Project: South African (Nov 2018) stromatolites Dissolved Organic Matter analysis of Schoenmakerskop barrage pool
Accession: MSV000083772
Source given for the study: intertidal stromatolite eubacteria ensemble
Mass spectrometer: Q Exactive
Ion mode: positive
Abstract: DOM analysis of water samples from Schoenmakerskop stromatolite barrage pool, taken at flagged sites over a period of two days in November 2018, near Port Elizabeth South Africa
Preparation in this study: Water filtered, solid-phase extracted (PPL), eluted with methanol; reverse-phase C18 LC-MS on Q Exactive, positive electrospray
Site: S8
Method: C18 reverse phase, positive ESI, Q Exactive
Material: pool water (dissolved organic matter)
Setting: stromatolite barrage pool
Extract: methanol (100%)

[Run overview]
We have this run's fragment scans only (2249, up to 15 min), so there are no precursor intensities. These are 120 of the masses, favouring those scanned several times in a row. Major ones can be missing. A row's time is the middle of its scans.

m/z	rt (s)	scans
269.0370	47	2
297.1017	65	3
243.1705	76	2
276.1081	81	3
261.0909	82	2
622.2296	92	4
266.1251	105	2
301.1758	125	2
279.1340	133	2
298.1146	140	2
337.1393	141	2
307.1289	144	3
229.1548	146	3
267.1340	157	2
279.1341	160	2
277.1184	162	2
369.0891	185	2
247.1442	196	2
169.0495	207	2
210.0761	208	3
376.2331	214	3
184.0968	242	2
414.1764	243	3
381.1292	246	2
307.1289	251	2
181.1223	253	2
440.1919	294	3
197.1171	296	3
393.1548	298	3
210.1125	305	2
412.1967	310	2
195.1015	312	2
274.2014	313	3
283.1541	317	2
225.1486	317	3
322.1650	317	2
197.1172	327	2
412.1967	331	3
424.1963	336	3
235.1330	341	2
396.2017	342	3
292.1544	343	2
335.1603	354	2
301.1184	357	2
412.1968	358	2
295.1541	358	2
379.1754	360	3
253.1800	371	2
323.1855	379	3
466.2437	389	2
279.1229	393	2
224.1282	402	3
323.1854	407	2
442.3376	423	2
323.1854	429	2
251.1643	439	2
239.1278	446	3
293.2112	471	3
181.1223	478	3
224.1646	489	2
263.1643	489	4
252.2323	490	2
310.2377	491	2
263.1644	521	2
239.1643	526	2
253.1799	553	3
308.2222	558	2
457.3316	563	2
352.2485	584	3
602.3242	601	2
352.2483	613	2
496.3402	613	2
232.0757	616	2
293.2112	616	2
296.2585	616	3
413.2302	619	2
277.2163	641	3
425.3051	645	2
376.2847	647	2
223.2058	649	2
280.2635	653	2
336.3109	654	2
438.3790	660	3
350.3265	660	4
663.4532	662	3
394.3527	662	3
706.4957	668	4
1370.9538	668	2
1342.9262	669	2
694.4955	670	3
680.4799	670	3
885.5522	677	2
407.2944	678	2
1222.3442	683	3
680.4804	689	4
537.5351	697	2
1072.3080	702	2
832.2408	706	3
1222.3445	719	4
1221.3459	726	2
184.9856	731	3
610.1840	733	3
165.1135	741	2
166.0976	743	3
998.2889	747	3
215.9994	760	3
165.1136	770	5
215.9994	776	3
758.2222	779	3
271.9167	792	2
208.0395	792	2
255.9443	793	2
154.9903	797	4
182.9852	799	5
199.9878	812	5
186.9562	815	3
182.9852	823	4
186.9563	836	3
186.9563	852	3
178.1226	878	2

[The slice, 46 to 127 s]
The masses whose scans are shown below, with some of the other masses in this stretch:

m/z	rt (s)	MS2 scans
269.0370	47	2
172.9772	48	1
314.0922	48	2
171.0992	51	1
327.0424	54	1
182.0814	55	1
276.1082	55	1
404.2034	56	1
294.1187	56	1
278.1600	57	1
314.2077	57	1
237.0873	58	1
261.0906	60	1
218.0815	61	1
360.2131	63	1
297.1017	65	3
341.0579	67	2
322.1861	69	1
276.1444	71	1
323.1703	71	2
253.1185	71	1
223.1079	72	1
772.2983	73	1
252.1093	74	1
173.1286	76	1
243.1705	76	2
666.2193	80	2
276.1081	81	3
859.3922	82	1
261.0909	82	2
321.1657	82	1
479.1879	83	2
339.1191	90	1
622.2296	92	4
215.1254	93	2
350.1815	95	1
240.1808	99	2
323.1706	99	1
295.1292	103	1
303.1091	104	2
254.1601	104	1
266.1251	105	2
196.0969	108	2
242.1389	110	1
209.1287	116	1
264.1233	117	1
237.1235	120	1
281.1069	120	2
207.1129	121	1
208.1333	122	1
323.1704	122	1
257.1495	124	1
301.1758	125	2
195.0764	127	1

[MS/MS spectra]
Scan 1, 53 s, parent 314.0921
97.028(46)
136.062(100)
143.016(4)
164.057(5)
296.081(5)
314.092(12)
Neutral formula C11H15N5O4S ([M+H]+); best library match 5'-Deoxy-5'-(methylsulfinyl)adenosine, SMILES CS(=O)CC1OC(n2cnc3c(N)ncnc32)C(O)C1O. Stereochemistry is not determined.
Peaks:
97.028 = C5H5O2+
136.062 = C5H6N5+ protonated adenine
143.016 = C6H7O2S+
164.057 = C6H6N5O+
314.092 = precursor

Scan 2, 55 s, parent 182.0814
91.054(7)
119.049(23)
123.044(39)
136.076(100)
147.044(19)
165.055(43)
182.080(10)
Putatively Tyrosine (C9H11NO3, [M+H]+): c1(CC(N)C(=O)O)ccc(O)cc1. (Carboxylic acids and derivatives).
Peaks:
91.054 = C7H7+
119.049 = C8H7O+
123.044 = C7H7O2+
136.076 = C8H10NO+
147.044 = C9H7O2+
165.055 = C9H9O3+
182.080 = precursor

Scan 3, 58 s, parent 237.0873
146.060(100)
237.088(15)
The ion is C11H13N2O4+.
Peaks:
146.060 = C9H8NO+
237.088 = precursor
Possible structures for C11H12N2O4 [M+H]+ (probability):
3-(3-hydroxy-2-oxo-2,3-dihydro-1H-indol-3-yl)-alanine, NC(CC1(O)C(=O)Nc2ccccc21)C(=O)O, p=34%
O=C(O)C(Cc1c[nH]c2ccc(O)cc12)NO, p=6%
Formylkynurenine, NC(CC(=O)c1ccccc1NC=O)C(=O)O, p=4%
none of these, p=56%

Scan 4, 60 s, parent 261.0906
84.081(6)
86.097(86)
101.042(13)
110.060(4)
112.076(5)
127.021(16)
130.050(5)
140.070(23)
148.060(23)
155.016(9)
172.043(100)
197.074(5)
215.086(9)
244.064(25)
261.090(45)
C10H17N2O4S+ fits the precursor's mass; [M+H]+ of C10H16N2O4S. Structure not assigned.
Peaks:
84.081 = C5H10N+
86.097 = C5H12N+
101.042 = C5H9S+
110.060 = C6H8NO+
112.076 = C6H10NO+
127.021 = C6H7OS+
130.050 = C5H8NO3+
140.070 = C7H10NO2+
148.060 = C5H10NO4+
155.016 = C7H7O2S+
172.043 = C7H10NO2S+
197.074 = C9H13N2OS+
244.064 = C10H14NO4S+
261.090 = precursor

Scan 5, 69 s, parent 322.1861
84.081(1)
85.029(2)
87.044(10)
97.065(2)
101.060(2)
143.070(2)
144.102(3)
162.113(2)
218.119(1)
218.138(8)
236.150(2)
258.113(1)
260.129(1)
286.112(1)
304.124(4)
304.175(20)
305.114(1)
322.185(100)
The ion is C14H28NO7+.
Peaks:
84.081 = C5H10N+
85.029 = C4H5O2+
87.044 = C4H7O2+
97.065 = C6H9O+
101.060 = C5H9O2+
143.070 = C7H11O3+
144.102 = C7H14NO2+
162.113 = C7H16NO3+
218.138 = C10H20NO4+
236.150 = C10H22NO5+
304.175 = C14H26NO6+
322.185 = precursor

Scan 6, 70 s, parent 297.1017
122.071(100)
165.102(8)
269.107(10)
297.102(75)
The ion is C12H17N4O3S+.
Peaks:
122.071 = C6H8N3+
165.102 = C9H13N2O+
269.107 = C11H17N4O2S+
297.102 = precursor

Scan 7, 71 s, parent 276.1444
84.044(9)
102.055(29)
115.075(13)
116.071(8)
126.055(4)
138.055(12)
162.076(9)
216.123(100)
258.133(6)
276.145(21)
C12H22NO6+; most likely C12H21NO6 as [M+H]+. No structure assigned.
Peaks:
84.044 = C4H6NO+
102.055 = C4H8NO2+
115.075 = C6H11O2+
116.071 = C5H10NO2+
126.055 = C6H8NO2+
138.055 = C7H8NO2+
162.076 = C6H12NO4+
216.123 = C10H18NO4+
258.133 = C12H20NO5+
276.145 = precursor

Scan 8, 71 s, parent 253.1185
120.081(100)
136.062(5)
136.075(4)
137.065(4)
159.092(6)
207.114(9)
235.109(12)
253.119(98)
C12H17N2O4+; most likely C12H16N2O4 as [M+H]+. No structure assigned.
Peaks:
120.081 = C8H10N+
136.075 = C8H10NO+
159.092 = C10H11N2+
207.114 = C11H15N2O2+
253.119 = precursor
Possible structures for C12H16N2O4 [M+H]+ (probability):
H-Phe-Ser-OH, NC(Cc1ccccc1)C(=O)NC(CO)C(=O)O, p=19%
none of these, p=81%

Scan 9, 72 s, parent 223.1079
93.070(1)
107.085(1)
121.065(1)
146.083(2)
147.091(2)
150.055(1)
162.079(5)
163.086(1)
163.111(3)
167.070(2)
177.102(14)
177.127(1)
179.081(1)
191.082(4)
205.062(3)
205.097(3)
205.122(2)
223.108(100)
The ion is C11H15N2O3+.
Peaks:
93.070 = C7H9+
107.085 = C8H11+
121.065 = C8H9O+
146.083 = C9H10N2+•
147.091 = C9H11N2+
150.055 = C8H8NO2+
162.079 = C9H10N2O+•
163.086 = C9H11N2O+
167.070 = C9H11O3+
177.102 = C10H13N2O+
179.081 = C9H11N2O2+
191.082 = C10H11N2O2+
205.097 = C11H13N2O2+
223.108 = precursor

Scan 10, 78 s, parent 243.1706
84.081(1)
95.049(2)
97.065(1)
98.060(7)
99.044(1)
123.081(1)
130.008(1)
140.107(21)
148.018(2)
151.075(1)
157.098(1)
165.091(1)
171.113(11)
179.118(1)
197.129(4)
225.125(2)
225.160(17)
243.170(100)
The ion is C12H23N2O3+.
Peaks:
84.081 = C5H10N+
95.049 = C6H7O+
97.065 = C6H9O+
98.060 = C5H8NO+
99.044 = C5H7O2+
140.107 = C8H14NO+
151.075 = C9H11O2+
157.098 = C7H13N2O2+
165.091 = C10H13O2+
171.113 = C8H15N2O2+
179.118 = C10H15N2O+
197.129 = C10H17N2O2+
225.160 = C12H21N2O2+
243.170 = precursor

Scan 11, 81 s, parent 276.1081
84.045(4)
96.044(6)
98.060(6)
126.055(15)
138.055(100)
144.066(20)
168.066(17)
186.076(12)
The ion is C11H18NO7+. Class: Organooxygen compounds.
Peaks:
84.045 = C4H6NO+
96.044 = C5H6NO+
98.060 = C5H8NO+
126.055 = C6H8NO2+
138.055 = C7H8NO2+
144.066 = C6H10NO3+
168.066 = C8H10NO3+
186.076 = C8H12NO4+

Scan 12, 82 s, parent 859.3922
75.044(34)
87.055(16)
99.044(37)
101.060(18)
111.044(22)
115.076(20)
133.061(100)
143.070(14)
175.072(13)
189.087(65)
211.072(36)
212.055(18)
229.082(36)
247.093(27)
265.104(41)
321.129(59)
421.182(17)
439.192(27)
By mass alone: 143.070 C7H11O3+, 115.076 C6H11O2+, 111.044 C6H7O2+, 101.060 C5H9O2+, 99.044 C5H7O2+, 87.055 C3H7N2O+, 75.044 C3H7O2+.

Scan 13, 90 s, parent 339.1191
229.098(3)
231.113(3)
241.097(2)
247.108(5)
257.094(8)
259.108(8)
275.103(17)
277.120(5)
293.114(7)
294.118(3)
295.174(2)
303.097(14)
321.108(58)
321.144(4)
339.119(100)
C15H19N2O7+; most likely C15H18N2O7 as [M+H]+. No structure assigned.
Peaks:
229.098 = C13H13N2O2+
231.113 = C13H15N2O2+
241.097 = C14H13N2O2+
247.108 = C13H15N2O3+
259.108 = C14H15N2O3+
275.103 = C14H15N2O4+
293.114 = C14H17N2O5+
303.097 = C15H15N2O5+
321.108 = C15H17N2O6+
339.119 = precursor

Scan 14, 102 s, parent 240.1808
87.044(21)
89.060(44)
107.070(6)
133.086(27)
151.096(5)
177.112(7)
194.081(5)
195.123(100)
C10H26NO5+; most likely C10H22O5 as [M+NH4]+. No structure assigned. Class: Organooxygen compounds.
Peaks:
87.044 = C4H7O2+
89.060 = C4H9O2+
107.070 = C4H11O3+
151.096 = C6H15O4+
177.112 = C8H17O4+
195.123 = C8H19O5+
Possible structures for C10H22O5 [M+NH4]+ (probability):
3,6,9,12-Tetraoxatetradecan-1-ol, CCOCCOCCOCCOCCO, p=43%
none of these, p=57%

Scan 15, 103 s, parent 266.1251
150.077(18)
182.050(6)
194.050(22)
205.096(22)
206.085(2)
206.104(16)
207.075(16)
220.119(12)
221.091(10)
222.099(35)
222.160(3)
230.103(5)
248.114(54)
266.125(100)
C11H16N5O3+; most likely C11H15N5O3 as [M+H]+. No structure assigned.
Peaks:
150.077 = C6H8N5+
205.096 = C9H11N5O+•
206.104 = C9H12N5O+
207.075 = C8H9N5O2+•
220.119 = C10H14N5O+
221.091 = C9H11N5O2+•
222.099 = C9H12N5O2+
230.103 = C11H12N5O+
248.114 = C11H14N5O2+
266.125 = precursor
Possible structures for C11H15N5O3 [M+H]+ (probability):
CC(O)C(O)c1cnc2[nH]c(N(C)C)nc(=O)c2n1 (in silico), p=16%
none of these, p=84%

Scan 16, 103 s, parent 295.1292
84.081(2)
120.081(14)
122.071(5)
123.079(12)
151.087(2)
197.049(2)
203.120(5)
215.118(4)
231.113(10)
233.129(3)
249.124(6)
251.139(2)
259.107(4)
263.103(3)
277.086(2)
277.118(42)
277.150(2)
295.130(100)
The ion is C14H19N2O5+.
Peaks:
84.081 = C5H10N+
120.081 = C8H10N+
151.087 = C8H11N2O+
215.118 = C13H15N2O+
231.113 = C13H15N2O2+
233.129 = C13H17N2O2+
249.124 = C13H17N2O3+
251.139 = C13H19N2O3+
259.107 = C14H15N2O3+
263.103 = C13H15N2O4+
277.118 = C14H17N2O4+
295.130 = precursor

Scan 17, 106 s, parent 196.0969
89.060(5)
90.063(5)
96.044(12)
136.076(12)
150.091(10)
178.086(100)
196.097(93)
The ion is C10H14NO3+.
Peaks:
89.060 = C4H9O2+
96.044 = C5H6NO+
136.076 = C8H10NO+
150.091 = C9H12NO+
178.086 = C10H12NO2+
196.097 = precursor

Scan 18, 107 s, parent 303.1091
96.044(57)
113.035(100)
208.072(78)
Ion C14H15N4O4+; neutral C14H14N4O4, RDBE 10; structure open.
Peaks:
96.044 = C5H6NO+
113.035 = C4H5N2O2+
208.072 = C9H10N3O3+

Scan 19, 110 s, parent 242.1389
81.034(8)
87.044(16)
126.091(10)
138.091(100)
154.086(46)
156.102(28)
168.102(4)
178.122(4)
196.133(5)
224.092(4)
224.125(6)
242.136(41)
C12H20NO4+; most likely C12H19NO4 as [M+H]+. No structure assigned.
Peaks:
81.034 = C5H5O+
87.044 = C4H7O2+
126.091 = C7H12NO+
138.091 = C8H12NO+
154.086 = C8H12NO2+
156.102 = C8H14NO2+
168.102 = C9H14NO2+
178.122 = C11H16NO+
196.133 = C11H18NO2+
242.136 = precursor

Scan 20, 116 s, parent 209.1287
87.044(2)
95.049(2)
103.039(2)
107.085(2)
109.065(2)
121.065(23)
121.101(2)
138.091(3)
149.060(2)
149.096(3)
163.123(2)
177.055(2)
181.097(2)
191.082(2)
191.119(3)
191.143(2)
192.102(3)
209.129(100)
The ion is C11H17N2O2+.
Peaks:
87.044 = C4H7O2+
95.049 = C6H7O+
107.085 = C8H11+
109.065 = C7H9O+
121.065 = C8H9O+
138.091 = C8H12NO+
149.060 = C9H9O2+
149.096 = C10H13O+
163.123 = C10H15N2+
181.097 = C9H13N2O2+
192.102 = C11H14NO2+
209.129 = precursor

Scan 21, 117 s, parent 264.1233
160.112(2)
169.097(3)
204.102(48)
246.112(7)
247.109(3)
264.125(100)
The ion is C14H18NO4+.
Peaks:
160.112 = C11H14N+
204.102 = C12H14NO2+
246.112 = C14H16NO3+
264.125 = precursor

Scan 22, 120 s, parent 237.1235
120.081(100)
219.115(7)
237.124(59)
C12H17N2O3+; most likely C12H16N2O3 as [M+H]+. No structure assigned.
Peaks:
120.081 = C8H10N+
237.124 = precursor

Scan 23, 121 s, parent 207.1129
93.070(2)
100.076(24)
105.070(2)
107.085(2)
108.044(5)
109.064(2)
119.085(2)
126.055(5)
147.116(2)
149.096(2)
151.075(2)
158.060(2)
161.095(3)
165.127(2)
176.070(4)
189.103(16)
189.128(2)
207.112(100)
The ion is C11H15N2O2+.
Peaks:
93.070 = C7H9+
100.076 = C5H10NO+
105.070 = C8H9+
107.085 = C8H11+
108.044 = C6H6NO+
109.064 = C7H9O+
119.085 = C9H11+
126.055 = C6H8NO2+
149.096 = C10H13O+
151.075 = C9H11O2+
158.060 = C10H8NO+
176.070 = C10H10NO2+
189.103 = C11H13N2O+
207.112 = precursor

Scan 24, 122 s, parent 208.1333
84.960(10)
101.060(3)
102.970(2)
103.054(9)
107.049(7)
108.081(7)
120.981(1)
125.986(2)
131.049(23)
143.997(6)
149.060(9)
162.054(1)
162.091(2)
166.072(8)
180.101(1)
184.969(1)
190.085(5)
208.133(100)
The ion is C12H18NO2+.
Peaks:
101.060 = C5H9O2+
103.054 = C8H7+
107.049 = C7H7O+
108.081 = C7H10N+
131.049 = C9H7O+
149.060 = C9H9O2+
162.091 = C10H12NO+
180.101 = C10H14NO2+
208.133 = precursor

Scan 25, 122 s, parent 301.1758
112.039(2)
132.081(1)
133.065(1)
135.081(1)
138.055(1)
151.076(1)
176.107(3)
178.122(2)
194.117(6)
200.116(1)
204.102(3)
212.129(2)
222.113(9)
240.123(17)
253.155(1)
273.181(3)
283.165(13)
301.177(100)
The ion is C14H25N2O5+.
Peaks:
112.039 = C5H6NO2+
132.081 = C9H10N+
133.065 = C9H9O+
138.055 = C7H8NO2+
151.076 = C9H11O2+
176.107 = C11H14NO+
178.122 = C11H16NO+
194.117 = C11H16NO2+
204.102 = C12H14NO2+
212.129 = C11H18NO3+
222.113 = C12H16NO3+
240.123 = C12H18NO4+
253.155 = C13H21N2O3+
273.181 = C13H25N2O4+
283.165 = C14H23N2O4+
301.177 = precursor

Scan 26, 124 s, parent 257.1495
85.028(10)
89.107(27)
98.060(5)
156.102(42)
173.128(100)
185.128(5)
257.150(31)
C12H21N2O4+; most likely C12H20N2O4 as [M+H]+. No structure assigned.
Peaks:
85.028 = C4H5O2+
89.107 = C4H13N2+
98.060 = C5H8NO+
156.102 = C8H14NO2+
173.128 = C8H17N2O2+
185.128 = C9H17N2O2+
257.150 = precursor
Possible structures for C12H20N2O4 [M+H]+ (probability):
3-oxo-N-[4-(3-oxobutanoylamino)butyl]butanamide, CC(=O)CC(=O)NCCCCNC(=O)CC(C)=O, p=27%
none of these, p=73%

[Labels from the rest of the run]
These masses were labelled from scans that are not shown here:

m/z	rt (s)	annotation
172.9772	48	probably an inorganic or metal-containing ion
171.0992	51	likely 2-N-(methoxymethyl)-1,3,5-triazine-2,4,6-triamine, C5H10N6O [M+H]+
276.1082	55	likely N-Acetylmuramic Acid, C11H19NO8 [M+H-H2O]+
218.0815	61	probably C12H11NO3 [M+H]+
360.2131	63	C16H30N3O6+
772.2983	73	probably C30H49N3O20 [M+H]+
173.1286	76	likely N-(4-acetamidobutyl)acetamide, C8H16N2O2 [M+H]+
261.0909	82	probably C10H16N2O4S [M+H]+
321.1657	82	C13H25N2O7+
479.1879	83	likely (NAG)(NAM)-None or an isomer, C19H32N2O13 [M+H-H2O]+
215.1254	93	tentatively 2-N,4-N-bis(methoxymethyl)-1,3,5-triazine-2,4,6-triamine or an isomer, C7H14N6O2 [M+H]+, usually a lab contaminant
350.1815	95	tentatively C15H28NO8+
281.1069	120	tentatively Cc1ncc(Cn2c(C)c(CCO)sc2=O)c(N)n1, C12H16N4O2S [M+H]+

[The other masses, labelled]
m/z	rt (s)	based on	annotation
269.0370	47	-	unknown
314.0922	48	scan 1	putatively 5'-Deoxy-5'-(methylsulfinyl)adenosine, C11H15N5O4S [M+H]+
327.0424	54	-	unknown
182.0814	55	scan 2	putatively Tyrosine, C9H11NO3 [M+H]+
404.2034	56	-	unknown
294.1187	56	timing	probably [M+H]+ of the molecule that gives 276.1082 (likely N-Acetylmuramic Acid)
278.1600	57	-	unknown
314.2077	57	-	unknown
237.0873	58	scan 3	C11H13N2O4+
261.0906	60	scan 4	probably C10H16N2O4S [M+H]+
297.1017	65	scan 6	C12H17N4O3S+
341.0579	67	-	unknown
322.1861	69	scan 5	C14H28NO7+
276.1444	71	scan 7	probably C12H21NO6 [M+H]+
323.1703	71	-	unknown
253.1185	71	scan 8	probably C12H16N2O4 [M+H]+
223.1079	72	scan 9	C11H15N2O3+
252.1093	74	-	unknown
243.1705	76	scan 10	C12H23N2O3+
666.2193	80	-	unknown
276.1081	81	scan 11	C11H18NO7+
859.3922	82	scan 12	unknown
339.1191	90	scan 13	probably C15H18N2O7 [M+H]+
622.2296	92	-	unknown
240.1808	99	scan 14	probably C10H22O5 [M+NH4]+
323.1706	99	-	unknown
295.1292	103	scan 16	C14H19N2O5+
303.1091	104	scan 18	C14H15N4O4+
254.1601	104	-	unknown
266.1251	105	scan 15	probably C11H15N5O3 [M+H]+
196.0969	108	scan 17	C10H14NO3+
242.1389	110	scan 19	probably C12H19NO4 [M+H]+
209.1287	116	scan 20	C11H17N2O2+
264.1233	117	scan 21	C14H18NO4+
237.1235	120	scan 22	probably C12H16N2O3 [M+H]+
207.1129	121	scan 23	C11H15N2O2+
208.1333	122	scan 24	C12H18NO2+
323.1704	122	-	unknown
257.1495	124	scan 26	probably C12H20N2O4 [M+H]+
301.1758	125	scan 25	C14H25N2O5+
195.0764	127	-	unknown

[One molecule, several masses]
- At 55 s, 2 masses probably come from one molecule, likely N-Acetylmuramic Acid (C11H19NO8): 276.1082 [M+H-H2O]+ and 294.1187 [M+H]+.